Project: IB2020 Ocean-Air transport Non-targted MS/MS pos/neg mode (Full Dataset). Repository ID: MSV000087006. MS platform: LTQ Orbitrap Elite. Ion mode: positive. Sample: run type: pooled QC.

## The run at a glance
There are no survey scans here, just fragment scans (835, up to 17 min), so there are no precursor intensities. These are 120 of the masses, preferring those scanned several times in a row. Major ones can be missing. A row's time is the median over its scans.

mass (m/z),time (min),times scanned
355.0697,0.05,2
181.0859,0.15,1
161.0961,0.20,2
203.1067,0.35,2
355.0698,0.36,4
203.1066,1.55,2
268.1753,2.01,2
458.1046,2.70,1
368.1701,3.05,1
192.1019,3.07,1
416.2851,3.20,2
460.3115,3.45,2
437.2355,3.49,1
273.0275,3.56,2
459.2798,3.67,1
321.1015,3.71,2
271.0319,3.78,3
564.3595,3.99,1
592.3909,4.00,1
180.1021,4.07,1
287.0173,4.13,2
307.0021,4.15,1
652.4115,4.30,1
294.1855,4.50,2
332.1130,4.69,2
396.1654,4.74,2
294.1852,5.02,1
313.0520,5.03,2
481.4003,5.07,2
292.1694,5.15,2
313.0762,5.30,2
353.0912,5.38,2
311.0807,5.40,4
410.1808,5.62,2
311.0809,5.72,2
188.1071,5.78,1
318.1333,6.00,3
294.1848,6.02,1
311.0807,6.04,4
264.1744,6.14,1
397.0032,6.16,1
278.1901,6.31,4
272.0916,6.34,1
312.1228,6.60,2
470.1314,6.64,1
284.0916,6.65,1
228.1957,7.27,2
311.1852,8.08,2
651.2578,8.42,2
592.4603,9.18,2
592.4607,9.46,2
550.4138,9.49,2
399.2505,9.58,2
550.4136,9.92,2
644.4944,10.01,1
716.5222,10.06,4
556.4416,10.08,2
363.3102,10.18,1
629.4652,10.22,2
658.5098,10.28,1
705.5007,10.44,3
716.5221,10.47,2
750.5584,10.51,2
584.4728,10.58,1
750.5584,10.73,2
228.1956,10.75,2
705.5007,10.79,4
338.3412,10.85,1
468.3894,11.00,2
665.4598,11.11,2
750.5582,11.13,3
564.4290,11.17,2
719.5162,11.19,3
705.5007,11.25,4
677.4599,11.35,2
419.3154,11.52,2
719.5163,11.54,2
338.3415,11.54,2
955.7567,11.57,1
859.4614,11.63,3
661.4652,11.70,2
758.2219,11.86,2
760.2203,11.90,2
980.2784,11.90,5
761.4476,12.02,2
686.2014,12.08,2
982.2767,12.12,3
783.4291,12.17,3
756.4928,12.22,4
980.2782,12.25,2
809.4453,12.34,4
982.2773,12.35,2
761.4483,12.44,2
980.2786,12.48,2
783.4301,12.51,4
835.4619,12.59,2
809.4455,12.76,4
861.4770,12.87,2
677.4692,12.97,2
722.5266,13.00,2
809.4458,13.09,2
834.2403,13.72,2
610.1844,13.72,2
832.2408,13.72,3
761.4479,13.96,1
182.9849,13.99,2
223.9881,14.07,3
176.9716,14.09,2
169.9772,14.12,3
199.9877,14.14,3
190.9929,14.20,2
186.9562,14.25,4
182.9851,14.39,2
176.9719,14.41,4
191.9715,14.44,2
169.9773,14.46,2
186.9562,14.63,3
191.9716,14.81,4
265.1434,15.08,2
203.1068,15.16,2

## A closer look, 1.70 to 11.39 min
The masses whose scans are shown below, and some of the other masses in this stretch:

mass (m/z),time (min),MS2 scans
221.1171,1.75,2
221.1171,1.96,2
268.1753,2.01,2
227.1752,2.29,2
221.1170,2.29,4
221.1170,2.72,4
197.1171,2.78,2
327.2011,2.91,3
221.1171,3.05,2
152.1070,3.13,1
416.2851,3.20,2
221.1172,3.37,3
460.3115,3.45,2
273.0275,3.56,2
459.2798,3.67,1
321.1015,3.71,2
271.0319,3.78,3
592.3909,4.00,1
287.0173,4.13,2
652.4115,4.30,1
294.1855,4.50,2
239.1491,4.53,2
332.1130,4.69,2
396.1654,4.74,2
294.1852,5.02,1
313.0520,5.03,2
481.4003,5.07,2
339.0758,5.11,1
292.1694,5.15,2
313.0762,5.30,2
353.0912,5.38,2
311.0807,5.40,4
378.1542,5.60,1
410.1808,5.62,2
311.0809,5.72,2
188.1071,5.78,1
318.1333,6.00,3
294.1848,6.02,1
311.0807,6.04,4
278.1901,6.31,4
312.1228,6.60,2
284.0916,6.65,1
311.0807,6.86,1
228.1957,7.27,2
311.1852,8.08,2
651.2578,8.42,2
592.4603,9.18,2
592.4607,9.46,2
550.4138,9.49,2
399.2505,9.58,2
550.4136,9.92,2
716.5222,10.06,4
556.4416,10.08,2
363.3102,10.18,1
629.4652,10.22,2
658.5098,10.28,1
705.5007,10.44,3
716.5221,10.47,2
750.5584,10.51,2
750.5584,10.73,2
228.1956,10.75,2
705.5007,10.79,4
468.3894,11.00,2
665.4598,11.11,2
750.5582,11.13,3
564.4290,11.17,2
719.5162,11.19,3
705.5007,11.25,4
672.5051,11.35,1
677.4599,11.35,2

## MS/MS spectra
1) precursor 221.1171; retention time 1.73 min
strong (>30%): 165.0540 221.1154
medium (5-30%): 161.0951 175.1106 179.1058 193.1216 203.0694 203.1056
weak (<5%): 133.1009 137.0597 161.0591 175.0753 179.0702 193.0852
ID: Ion formula C13H17O3+; adduct and structure open.
Peak assignments: 133.1009 C10H13+ (loss of C3H4O3) | 137.0597 C8H9O2+ (loss of C5H8O) | 161.0591 C10H9O2+ (loss of C3H8O) | 161.0951 C11H13O+ (loss of C2H4O2) | 165.0540 C9H9O3+ (loss of C4H8) | 175.0753 C11H11O2+ (loss of C2H6O) | 175.1106 C12H15O+ (loss of CH2O2) | 179.0702 C10H11O3+ (loss of C3H6) | 179.1058 C11H15O2+ (loss of C2H2O) | 193.0852 C11H13O3+ (loss of C2H4) | 193.1216 C12H17O2+ (loss of CO) | 203.1056 C13H15O2+ (loss of H2O) | 221.1154 C13H17O3+ precursor

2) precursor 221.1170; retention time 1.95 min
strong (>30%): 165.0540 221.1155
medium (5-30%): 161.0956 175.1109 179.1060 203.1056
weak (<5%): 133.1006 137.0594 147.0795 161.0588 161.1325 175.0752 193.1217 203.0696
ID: Ion formula C13H17O3+; adduct and structure open.
Peak assignments: 133.1006 C10H13+ (loss of C3H4O3) | 137.0594 C8H9O2+ (loss of C5H8O) | 147.0795 C10H11O+ (loss of C3H6O2) | 161.0588 C10H9O2+ (loss of C3H8O) | 161.0956 C11H13O+ (loss of C2H4O2) | 165.0540 C9H9O3+ (loss of C4H8) | 175.0752 C11H11O2+ (loss of C2H6O) | 175.1109 C12H15O+ (loss of CH2O2) | 179.1060 C11H15O2+ (loss of C2H2O) | 193.1217 C12H17O2+ (loss of CO) | 203.1056 C13H15O2+ (loss of H2O) | 221.1155 C13H17O3+ precursor

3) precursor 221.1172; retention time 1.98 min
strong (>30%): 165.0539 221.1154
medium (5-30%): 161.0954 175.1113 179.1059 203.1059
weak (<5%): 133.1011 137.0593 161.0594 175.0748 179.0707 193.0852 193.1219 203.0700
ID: Ion formula C13H17O3+; adduct and structure open.
Peak assignments: 133.1011 C10H13+ (loss of C3H4O3) | 137.0593 C8H9O2+ (loss of C5H8O) | 161.0594 C10H9O2+ (loss of C3H8O) | 161.0954 C11H13O+ (loss of C2H4O2) | 165.0539 C9H9O3+ (loss of C4H8) | 175.0748 C11H11O2+ (loss of C2H6O) | 175.1113 C12H15O+ (loss of CH2O2) | 179.1059 C11H15O2+ (loss of C2H2O) | 193.0852 C11H13O3+ (loss of C2H4) | 193.1219 C12H17O2+ (loss of CO) | 203.1059 C13H15O2+ (loss of H2O) | 221.1154 C13H17O3+ precursor

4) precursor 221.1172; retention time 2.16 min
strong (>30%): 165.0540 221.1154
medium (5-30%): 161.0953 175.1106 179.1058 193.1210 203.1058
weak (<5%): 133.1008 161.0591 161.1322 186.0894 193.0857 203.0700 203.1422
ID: Ion formula C13H17O3+; adduct and structure open.
Peak assignments: 133.1008 C10H13+ (loss of C3H4O3) | 161.0591 C10H9O2+ (loss of C3H8O) | 161.0953 C11H13O+ (loss of C2H4O2) | 165.0540 C9H9O3+ (loss of C4H8) | 175.1106 C12H15O+ (loss of CH2O2) | 179.1058 C11H15O2+ (loss of C2H2O) | 193.0857 C11H13O3+ (loss of C2H4) | 193.1210 C12H17O2+ (loss of CO) | 203.1058 C13H15O2+ (loss of H2O) | 221.1154 C13H17O3+ precursor

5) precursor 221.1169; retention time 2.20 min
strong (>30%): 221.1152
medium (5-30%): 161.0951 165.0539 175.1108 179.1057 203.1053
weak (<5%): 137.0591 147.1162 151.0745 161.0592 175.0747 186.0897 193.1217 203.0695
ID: Ion formula C13H17O3+; adduct and structure open.
Peak assignments: 137.0591 C8H9O2+ (loss of C5H8O) | 147.1162 C11H15+ (loss of C2H2O3) | 151.0745 C9H11O2+ (loss of C4H6O) | 161.0592 C10H9O2+ (loss of C3H8O) | 161.0951 C11H13O+ (loss of C2H4O2) | 165.0539 C9H9O3+ (loss of C4H8) | 175.0747 C11H11O2+ (loss of C2H6O) | 175.1108 C12H15O+ (loss of CH2O2) | 179.1057 C11H15O2+ (loss of C2H2O) | 193.1217 C12H17O2+ (loss of CO) | 203.1053 C13H15O2+ (loss of H2O) | 221.1152 C13H17O3+ precursor

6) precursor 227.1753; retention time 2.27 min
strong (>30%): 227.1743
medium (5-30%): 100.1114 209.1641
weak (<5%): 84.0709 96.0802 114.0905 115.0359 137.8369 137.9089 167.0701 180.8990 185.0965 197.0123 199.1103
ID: Likely formula C12H22N2O2 ([M+H]+, ion C12H23N2O2+).
Peak assignments: 96.0802 C6H10N+ | 100.1114 C6H14N+ | 114.0905 C6H12NO+ | 209.1641 C12H21N2O+ (loss of H2O) | 227.1743 C12H23N2O2+ precursor
Chance of each structure for C12H22N2O2 [M+H]+: 1,8-diazacyclotetradeca-7,14-diene-7,14-diol, OC1=NCCCCCC(O)=NCCCCC1 0.24 | 1,8-diazacyclotetradecane-2,7-dione, O=C1CCCCC(=O)NCCCCCCN1 0.11 | 6-(3,4,5,6-tetrahydro-2H-azepin-7-ylamino)hexanoic acid, O=C(O)CCCCCNC1=NCCCCC1 0.06 | something else 0.59

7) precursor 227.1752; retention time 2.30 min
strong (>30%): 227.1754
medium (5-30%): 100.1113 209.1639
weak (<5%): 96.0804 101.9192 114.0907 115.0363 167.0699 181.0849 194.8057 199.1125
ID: Likely formula C12H22N2O2 ([M+H]+, ion C12H23N2O2+).
Peak assignments: 96.0804 C6H10N+ | 100.1113 C6H14N+ | 114.0907 C6H12NO+ | 209.1639 C12H21N2O+ (loss of H2O) | 227.1754 C12H23N2O2+ precursor
Chance of each structure for C12H22N2O2 [M+H]+: 1,8-diazacyclotetradeca-7,14-diene-7,14-diol, OC1=NCCCCCC(O)=NCCCCC1 0.24 | 1,8-diazacyclotetradecane-2,7-dione, O=C1CCCCC(=O)NCCCCCCN1 0.11 | 6-(3,4,5,6-tetrahydro-2H-azepin-7-ylamino)hexanoic acid, O=C(O)CCCCCNC1=NCCCCC1 0.06 | something else 0.59

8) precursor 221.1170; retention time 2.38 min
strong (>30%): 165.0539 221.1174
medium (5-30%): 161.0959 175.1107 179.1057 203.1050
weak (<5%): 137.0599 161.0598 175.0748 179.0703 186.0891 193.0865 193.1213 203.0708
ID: Likely formula C13H16O3 ([M+H]+, ion C13H17O3+).
Peak assignments: 137.0599 C8H9O2+ (loss of C5H8O) | 161.0598 C10H9O2+ (loss of C3H8O) | 161.0959 C11H13O+ (loss of C2H4O2) | 165.0539 C9H9O3+ (loss of C4H8) | 175.0748 C11H11O2+ (loss of C2H6O) | 175.1107 C12H15O+ (loss of CH2O2) | 179.0703 C10H11O3+ (loss of C3H6) | 179.1057 C11H15O2+ (loss of C2H2O) | 193.1213 C12H17O2+ (loss of CO) | 203.1050 C13H15O2+ (loss of H2O) | 221.1174 C13H17O3+ precursor

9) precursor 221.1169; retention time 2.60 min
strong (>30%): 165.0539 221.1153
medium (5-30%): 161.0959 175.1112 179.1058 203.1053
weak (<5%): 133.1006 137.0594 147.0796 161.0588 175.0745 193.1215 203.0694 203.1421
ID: Ion formula C13H17O3+; adduct and structure open.
Peak assignments: 133.1006 C10H13+ (loss of C3H4O3) | 137.0594 C8H9O2+ (loss of C5H8O) | 147.0796 C10H11O+ (loss of C3H6O2) | 161.0588 C10H9O2+ (loss of C3H8O) | 161.0959 C11H13O+ (loss of C2H4O2) | 165.0539 C9H9O3+ (loss of C4H8) | 175.0745 C11H11O2+ (loss of C2H6O) | 175.1112 C12H15O+ (loss of CH2O2) | 179.1058 C11H15O2+ (loss of C2H2O) | 193.1215 C12H17O2+ (loss of CO) | 203.1053 C13H15O2+ (loss of H2O) | 221.1153 C13H17O3+ precursor

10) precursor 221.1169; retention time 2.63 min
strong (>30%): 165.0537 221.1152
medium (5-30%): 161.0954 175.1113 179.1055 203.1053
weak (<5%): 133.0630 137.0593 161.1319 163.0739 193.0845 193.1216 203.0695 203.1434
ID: Ion formula C13H17O3+; adduct and structure open.
Peak assignments: 137.0593 C8H9O2+ (loss of C5H8O) | 161.0954 C11H13O+ (loss of C2H4O2) | 163.0739 C10H11O2+ (loss of C3H6O) | 165.0537 C9H9O3+ (loss of C4H8) | 175.1113 C12H15O+ (loss of CH2O2) | 179.1055 C11H15O2+ (loss of C2H2O) | 193.0845 C11H13O3+ (loss of C2H4) | 193.1216 C12H17O2+ (loss of CO) | 203.1053 C13H15O2+ (loss of H2O) | 221.1152 C13H17O3+ precursor

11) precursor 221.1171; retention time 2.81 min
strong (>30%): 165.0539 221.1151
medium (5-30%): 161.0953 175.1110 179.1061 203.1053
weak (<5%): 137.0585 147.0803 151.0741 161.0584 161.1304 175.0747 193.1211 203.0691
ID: Ion formula C13H17O3+; adduct and structure open.
Peak assignments: 137.0585 C8H9O2+ (loss of C5H8O) | 147.0803 C10H11O+ (loss of C3H6O2) | 151.0741 C9H11O2+ (loss of C4H6O) | 161.0584 C10H9O2+ (loss of C3H8O) | 161.0953 C11H13O+ (loss of C2H4O2) | 165.0539 C9H9O3+ (loss of C4H8) | 175.0747 C11H11O2+ (loss of C2H6O) | 175.1110 C12H15O+ (loss of CH2O2) | 179.1061 C11H15O2+ (loss of C2H2O) | 193.1211 C12H17O2+ (loss of CO) | 203.1053 C13H15O2+ (loss of H2O) | 221.1151 C13H17O3+ precursor

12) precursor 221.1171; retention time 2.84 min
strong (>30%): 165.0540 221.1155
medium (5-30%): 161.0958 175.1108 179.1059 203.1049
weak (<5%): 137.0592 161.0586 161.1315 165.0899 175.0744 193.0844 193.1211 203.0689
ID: Ion formula C13H17O3+; adduct and structure open.
Peak assignments: 137.0592 C8H9O2+ (loss of C5H8O) | 161.0586 C10H9O2+ (loss of C3H8O) | 161.0958 C11H13O+ (loss of C2H4O2) | 165.0540 C9H9O3+ (loss of C4H8) | 165.0899 C10H13O2+ (loss of C3H4O) | 175.0744 C11H11O2+ (loss of C2H6O) | 175.1108 C12H15O+ (loss of CH2O2) | 179.1059 C11H15O2+ (loss of C2H2O) | 193.0844 C11H13O3+ (loss of C2H4) | 193.1211 C12H17O2+ (loss of CO) | 203.1049 C13H15O2+ (loss of H2O) | 221.1155 C13H17O3+ precursor

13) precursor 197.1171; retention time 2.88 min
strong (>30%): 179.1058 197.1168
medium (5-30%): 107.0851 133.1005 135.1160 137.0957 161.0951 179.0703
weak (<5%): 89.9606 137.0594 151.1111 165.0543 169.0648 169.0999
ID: [M+H]+ of C11H16O3. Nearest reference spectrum Loliolide, CC1(C)CC(O)CC2(C)OC(=O)C=C12; the fit is partial, so an isomer is as likely. Class: Organoheterocyclic compounds > Benzofurans.
Peak assignments: 107.0851 C8H11+ (loss of C3H6O3) | 133.1005 C10H13+ (loss of CH2O2 + H2O) | 135.1160 C10H15+ (loss of CH2O3) | 137.0594 C8H9O2+ (loss of C3H8O) | 137.0957 C9H13O+ (loss of C2H4O2) | 151.1111 C10H15O+ (loss of CH2O2) | 161.0951 C11H13O+ (loss of 2 H2O) | 179.1058 C11H15O2+ (loss of H2O) | 197.1168 C11H17O3+ precursor

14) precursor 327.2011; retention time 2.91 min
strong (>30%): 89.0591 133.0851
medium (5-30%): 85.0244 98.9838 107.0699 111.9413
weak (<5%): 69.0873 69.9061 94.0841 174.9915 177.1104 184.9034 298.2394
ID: heptaethylene glycol, OCCOCCOCCOCCOCCOCCOCCO or a close isomer (C14H30O8, [M+H]+). Likely class: Organooxygen compounds.
Peak assignments: 89.0591 C4H9O2+ | 107.0699 C4H11O3+ | 133.0851 C6H13O3+ | 177.1104 C8H17O4+
Chance of each structure for C14H30O8 [M+H]+: heptaethylene glycol, OCCOCCOCCOCCOCCOCCOCCO 0.47 | something else 0.53

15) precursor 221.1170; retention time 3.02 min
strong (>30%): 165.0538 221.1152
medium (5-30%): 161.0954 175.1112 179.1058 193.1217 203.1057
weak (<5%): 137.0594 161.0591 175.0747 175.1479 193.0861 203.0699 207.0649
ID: Ion formula C13H17O3+; adduct and structure open.
Peak assignments: 137.0594 C8H9O2+ (loss of C5H8O) | 161.0591 C10H9O2+ (loss of C3H8O) | 161.0954 C11H13O+ (loss of C2H4O2) | 165.0538 C9H9O3+ (loss of C4H8) | 175.0747 C11H11O2+ (loss of C2H6O) | 175.1112 C12H15O+ (loss of CH2O2) | 179.1058 C11H15O2+ (loss of C2H2O) | 193.1217 C12H17O2+ (loss of CO) | 203.1057 C13H15O2+ (loss of H2O) | 221.1152 C13H17O3+ precursor

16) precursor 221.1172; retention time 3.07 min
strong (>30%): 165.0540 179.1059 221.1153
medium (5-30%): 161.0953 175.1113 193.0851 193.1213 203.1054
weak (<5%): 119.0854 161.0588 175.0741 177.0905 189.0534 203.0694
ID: Ion formula C13H17O3+; adduct and structure open.
Peak assignments: 119.0854 C9H11+ | 161.0588 C10H9O2+ (loss of C3H8O) | 161.0953 C11H13O+ (loss of C2H4O2) | 165.0540 C9H9O3+ (loss of C4H8) | 175.0741 C11H11O2+ (loss of C2H6O) | 175.1113 C12H15O+ (loss of CH2O2) | 177.0905 C11H13O2+ (loss of C2H4O) | 179.1059 C11H15O2+ (loss of C2H2O) | 193.0851 C11H13O3+ (loss of C2H4) | 193.1213 C12H17O2+ (loss of CO) | 203.1054 C13H15O2+ (loss of H2O) | 221.1153 C13H17O3+ precursor

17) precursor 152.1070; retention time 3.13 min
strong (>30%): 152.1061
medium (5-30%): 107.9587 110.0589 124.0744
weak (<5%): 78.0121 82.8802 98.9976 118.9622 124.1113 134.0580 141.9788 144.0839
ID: Likely formula C9H13NO ([M+H]+, ion C9H14NO+).

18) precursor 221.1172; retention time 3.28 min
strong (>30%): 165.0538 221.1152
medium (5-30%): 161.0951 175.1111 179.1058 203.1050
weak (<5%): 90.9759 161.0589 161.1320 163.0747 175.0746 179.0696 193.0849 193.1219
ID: Ion formula C13H17O3+; adduct and structure open.
Peak assignments: 161.0589 C10H9O2+ (loss of C3H8O) | 161.0951 C11H13O+ (loss of C2H4O2) | 163.0747 C10H11O2+ (loss of C3H6O) | 165.0538 C9H9O3+ (loss of C4H8) | 175.0746 C11H11O2+ (loss of C2H6O) | 175.1111 C12H15O+ (loss of CH2O2) | 179.0696 C10H11O3+ (loss of C3H6) | 179.1058 C11H15O2+ (loss of C2H2O) | 193.0849 C11H13O3+ (loss of C2H4) | 193.1219 C12H17O2+ (loss of CO) | 203.1050 C13H15O2+ (loss of H2O) | 221.1152 C13H17O3+ precursor

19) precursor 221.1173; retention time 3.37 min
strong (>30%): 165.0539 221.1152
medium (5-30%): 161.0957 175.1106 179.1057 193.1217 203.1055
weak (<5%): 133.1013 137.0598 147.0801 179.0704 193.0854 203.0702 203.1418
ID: Ion formula C13H17O3+; adduct and structure open.
Peak assignments: 133.1013 C10H13+ (loss of C3H4O3) | 137.0598 C8H9O2+ (loss of C5H8O) | 147.0801 C10H11O+ (loss of C3H6O2) | 161.0957 C11H13O+ (loss of C2H4O2) | 165.0539 C9H9O3+ (loss of C4H8) | 175.1106 C12H15O+ (loss of CH2O2) | 179.1057 C11H15O2+ (loss of C2H2O) | 193.0854 C11H13O3+ (loss of C2H4) | 193.1217 C12H17O2+ (loss of CO) | 203.1055 C13H15O2+ (loss of H2O) | 221.1152 C13H17O3+ precursor

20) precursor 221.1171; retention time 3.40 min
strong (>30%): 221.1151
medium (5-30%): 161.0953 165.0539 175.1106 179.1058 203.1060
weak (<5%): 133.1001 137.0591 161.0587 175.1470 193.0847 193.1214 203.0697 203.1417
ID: Ion formula C13H17O3+; adduct and structure open.
Peak assignments: 133.1001 C10H13+ (loss of C3H4O3) | 137.0591 C8H9O2+ (loss of C5H8O) | 161.0587 C10H9O2+ (loss of C3H8O) | 161.0953 C11H13O+ (loss of C2H4O2) | 165.0539 C9H9O3+ (loss of C4H8) | 175.1106 C12H15O+ (loss of CH2O2) | 179.1058 C11H15O2+ (loss of C2H2O) | 193.0847 C11H13O3+ (loss of C2H4) | 193.1214 C12H17O2+ (loss of CO) | 203.1060 C13H15O2+ (loss of H2O) | 221.1151 C13H17O3+ precursor

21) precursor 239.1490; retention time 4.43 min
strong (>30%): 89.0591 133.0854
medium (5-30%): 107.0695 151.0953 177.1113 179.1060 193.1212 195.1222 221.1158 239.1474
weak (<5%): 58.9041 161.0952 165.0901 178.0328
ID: [M+H]+ of C10H22O6; best candidate, uncertain: pentaethylene glycol, OCCOCCOCCOCCOCCO. Likely class: Organooxygen compounds.
Peak assignments: 89.0591 C4H9O2+ | 107.0695 C4H11O3+ | 133.0854 C6H13O3+ | 151.0953 C6H15O4+ (loss of C4H8O2) | 177.1113 C8H17O4+ (loss of C2H6O2) | 195.1222 C8H19O5+ (loss of C2H4O) | 239.1474 C10H23O6+ precursor
Chance of each structure for C10H22O6 [M+H]+: pentaethylene glycol, OCCOCCOCCOCCOCCO 0.60 | something else 0.40

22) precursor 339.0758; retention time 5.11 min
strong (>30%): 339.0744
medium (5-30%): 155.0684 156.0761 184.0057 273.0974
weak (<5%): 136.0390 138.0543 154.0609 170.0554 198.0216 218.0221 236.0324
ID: Likely formula C13H14N4O5S ([M+H]+, ion C13H15N4O5S+). Likely class: Benzene and substituted derivatives.
Peak assignments: 136.0390 C7H6NO2+ | 138.0543 C7H8NO2+ | 154.0609 C6H8N3O2+ | 155.0684 C6H9N3O2+• | 156.0761 C6H10N3O2+ | 170.0554 C6H8N3O3+ | 184.0057 C7H6NO3S+ | 198.0216 C8H8NO3S+ | 218.0221 C6H8N3O4S+ | 236.0324 C6H10N3O5S+ | 273.0974 C13H13N4O3+ (loss of H2O2S) | 339.0744 C13H15N4O5S+ precursor
Chance of each structure for C13H14N4O5S [M+H]+: COc1cc(NS(=O)(=O)c2ccc(NC=O)cc2)nc(OC)n1 0.50 | COc1cc(OC)nc(NS(=O)(=O)c2ccc(NC=O)cc2)n1 (in silico) 0.07 | something else 0.43

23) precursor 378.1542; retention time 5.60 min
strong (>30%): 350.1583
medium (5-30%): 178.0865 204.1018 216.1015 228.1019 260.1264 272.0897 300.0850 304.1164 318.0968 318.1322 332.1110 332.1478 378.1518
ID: Likely formula C19H23NO7 ([M+H]+, ion C19H24NO7+).
Peak assignments: 204.1018 C12H14NO2+ | 216.1015 C13H14NO2+ | 260.1264 C15H18NO3+ | 272.0897 C15H14NO4+ | 300.0850 C16H14NO5+ | 304.1164 C16H18NO5+ (loss of C3H6O2) | 318.1322 C17H20NO5+ (loss of C2H4O2) | 332.1110 C17H18NO6+ (loss of C2H6O) | 332.1478 C18H22NO5+ (loss of CH2O2) | 350.1583 C18H24NO6+ (loss of CO) | 378.1518 C19H24NO7+ precursor

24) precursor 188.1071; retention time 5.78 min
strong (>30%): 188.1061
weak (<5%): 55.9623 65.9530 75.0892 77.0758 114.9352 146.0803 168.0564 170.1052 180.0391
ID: Best ion formula, uncertain: C12H14NO+. Possibly formed in the source.

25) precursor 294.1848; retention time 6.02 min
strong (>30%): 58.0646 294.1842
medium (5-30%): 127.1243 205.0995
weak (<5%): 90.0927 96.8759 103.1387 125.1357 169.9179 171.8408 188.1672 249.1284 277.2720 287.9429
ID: Ion formula C20H24NO+; adduct and structure open. This scan alone may not settle the call.
Peak assignments: 58.0646 C3H8N+ | 205.0995 C16H13+ (loss of C4H11NO) | 294.1842 C20H24NO+ precursor

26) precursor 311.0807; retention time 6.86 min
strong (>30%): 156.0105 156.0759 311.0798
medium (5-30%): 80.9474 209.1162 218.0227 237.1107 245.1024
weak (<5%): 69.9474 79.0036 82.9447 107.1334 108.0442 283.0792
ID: Likely Sulfadimethoxine, COc1cc(NS(=O)(=O)c2ccc(N)cc2)nc(OC)n1 or a close isomer (C12H14N4O4S, [M+H]+). Likely class: Benzene and substituted derivatives.
Peak assignments: 108.0442 C6H6NO+ | 156.0105 C6H6NO2S+ | 156.0759 C6H10N3O2+ | 218.0227 C6H8N3O4S+ (loss of C6H7N) | 245.1024 C12H13N4O2+ (loss of H2O2S) | 311.0798 C12H15N4O4S+ precursor
Chance of each structure for C12H14N4O4S [M+H]+: Sulfadimethoxine, COc1cc(NS(=O)(=O)c2ccc(N)cc2)nc(OC)n1 0.39 | Sulfadoxine, COc1ncnc(NS(=O)(=O)c2ccc(N)cc2)c1OC 0.07 | sulphamoprine, COc1cc(OC)nc(NS(=O)(=O)c2ccc(N)cc2)n1 0.06 | something else 0.48

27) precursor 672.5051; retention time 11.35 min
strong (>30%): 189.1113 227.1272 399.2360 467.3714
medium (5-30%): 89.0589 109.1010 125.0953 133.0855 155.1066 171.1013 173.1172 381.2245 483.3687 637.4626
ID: Best ion formula, uncertain: C37H70NO9+.
Peak assignments: 109.1010 C8H13+ | 125.0953 C8H13O+ | 155.1066 C9H15O2+ | 171.1013 C9H15O3+ | 173.1172 C9H17O3+ | 189.1113 C9H17O4+ | 227.1272 C12H19O4+ | 399.2360 C21H35O7+ | 467.3714 C28H51O5+ | 637.4626 C37H65O8+ (loss of H2O + NH3)

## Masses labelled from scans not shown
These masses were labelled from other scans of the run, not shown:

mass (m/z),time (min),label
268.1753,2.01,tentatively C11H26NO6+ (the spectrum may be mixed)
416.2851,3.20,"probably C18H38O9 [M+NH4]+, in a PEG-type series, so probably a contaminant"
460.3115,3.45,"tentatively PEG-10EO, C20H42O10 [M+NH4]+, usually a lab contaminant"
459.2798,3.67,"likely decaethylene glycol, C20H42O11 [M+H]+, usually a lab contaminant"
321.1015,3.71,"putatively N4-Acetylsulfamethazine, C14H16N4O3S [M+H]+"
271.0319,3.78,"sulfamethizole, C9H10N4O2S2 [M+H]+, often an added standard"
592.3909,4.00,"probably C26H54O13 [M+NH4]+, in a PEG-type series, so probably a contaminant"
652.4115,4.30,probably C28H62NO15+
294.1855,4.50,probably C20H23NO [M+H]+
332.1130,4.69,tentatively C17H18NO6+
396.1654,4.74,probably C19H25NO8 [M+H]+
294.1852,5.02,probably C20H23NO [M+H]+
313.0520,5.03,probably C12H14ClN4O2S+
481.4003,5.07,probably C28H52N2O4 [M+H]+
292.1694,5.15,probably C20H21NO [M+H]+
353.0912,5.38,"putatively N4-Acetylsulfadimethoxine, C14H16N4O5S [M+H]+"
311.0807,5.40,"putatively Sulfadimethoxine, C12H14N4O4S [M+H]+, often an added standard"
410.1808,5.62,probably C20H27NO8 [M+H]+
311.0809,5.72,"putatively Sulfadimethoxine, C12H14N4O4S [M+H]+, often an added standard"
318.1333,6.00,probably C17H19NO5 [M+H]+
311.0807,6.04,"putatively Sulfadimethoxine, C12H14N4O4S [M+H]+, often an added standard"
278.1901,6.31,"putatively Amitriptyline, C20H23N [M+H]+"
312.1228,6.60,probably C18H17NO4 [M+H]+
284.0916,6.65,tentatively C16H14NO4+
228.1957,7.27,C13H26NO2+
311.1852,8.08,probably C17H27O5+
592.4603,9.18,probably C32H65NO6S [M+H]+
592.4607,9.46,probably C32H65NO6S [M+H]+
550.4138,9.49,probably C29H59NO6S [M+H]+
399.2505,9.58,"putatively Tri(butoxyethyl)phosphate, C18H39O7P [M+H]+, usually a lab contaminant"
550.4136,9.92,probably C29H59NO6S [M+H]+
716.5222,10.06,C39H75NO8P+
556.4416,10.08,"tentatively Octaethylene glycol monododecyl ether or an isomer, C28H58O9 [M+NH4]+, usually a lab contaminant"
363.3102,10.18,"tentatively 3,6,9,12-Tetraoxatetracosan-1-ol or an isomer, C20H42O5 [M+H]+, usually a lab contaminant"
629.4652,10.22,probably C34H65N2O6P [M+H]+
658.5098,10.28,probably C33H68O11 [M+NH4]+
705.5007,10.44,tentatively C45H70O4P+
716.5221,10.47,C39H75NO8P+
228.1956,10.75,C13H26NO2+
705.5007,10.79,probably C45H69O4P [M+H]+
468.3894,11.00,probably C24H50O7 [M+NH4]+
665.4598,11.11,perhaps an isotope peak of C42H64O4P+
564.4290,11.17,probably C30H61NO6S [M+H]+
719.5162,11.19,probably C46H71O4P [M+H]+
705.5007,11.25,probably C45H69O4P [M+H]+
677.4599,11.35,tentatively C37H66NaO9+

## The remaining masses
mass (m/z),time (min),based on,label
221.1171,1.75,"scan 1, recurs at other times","C13H17O3+ (perhaps background, or a peak's tail)"
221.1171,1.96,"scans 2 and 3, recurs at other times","C13H17O3+ (perhaps background, or a peak's tail)"
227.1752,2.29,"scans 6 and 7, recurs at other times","probably C12H22N2O2 [M+H]+ (perhaps background, or a peak's tail)"
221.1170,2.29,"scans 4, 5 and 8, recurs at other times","probably C13H16O3 [M+H]+ (perhaps background, or a peak's tail)"
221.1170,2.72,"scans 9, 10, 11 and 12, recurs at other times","C13H17O3+ (perhaps background, or a peak's tail)"
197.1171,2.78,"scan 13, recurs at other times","tentatively Loliolide or an isomer, C11H16O3 [M+H]+ (perhaps background, or a peak's tail)"
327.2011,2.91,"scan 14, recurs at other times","heptaethylene glycol or an isomer, C14H30O8 [M+H]+, usually a lab contaminant (perhaps background, or a peak's tail)"
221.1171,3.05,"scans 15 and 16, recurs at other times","C13H17O3+ (perhaps background, or a peak's tail)"
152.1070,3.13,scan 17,probably C9H13NO [M+H]+
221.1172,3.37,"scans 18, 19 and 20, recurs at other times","C13H17O3+ (perhaps background, or a peak's tail)"
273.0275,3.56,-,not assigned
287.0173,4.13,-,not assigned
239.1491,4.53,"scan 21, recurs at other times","tentatively pentaethylene glycol, C10H22O6 [M+H]+, usually a lab contaminant (perhaps background, or a peak's tail)"
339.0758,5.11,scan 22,probably C13H14N4O5S [M+H]+
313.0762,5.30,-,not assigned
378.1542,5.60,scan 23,probably C19H23NO7 [M+H]+
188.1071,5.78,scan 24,tentatively C12H14NO+
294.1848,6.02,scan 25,probably C20H24NO+
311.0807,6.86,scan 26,"likely Sulfadimethoxine or an isomer, C12H14N4O4S [M+H]+, often an added standard"
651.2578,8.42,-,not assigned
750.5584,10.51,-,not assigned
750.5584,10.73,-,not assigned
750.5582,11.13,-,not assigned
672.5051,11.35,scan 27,tentatively C37H70NO9+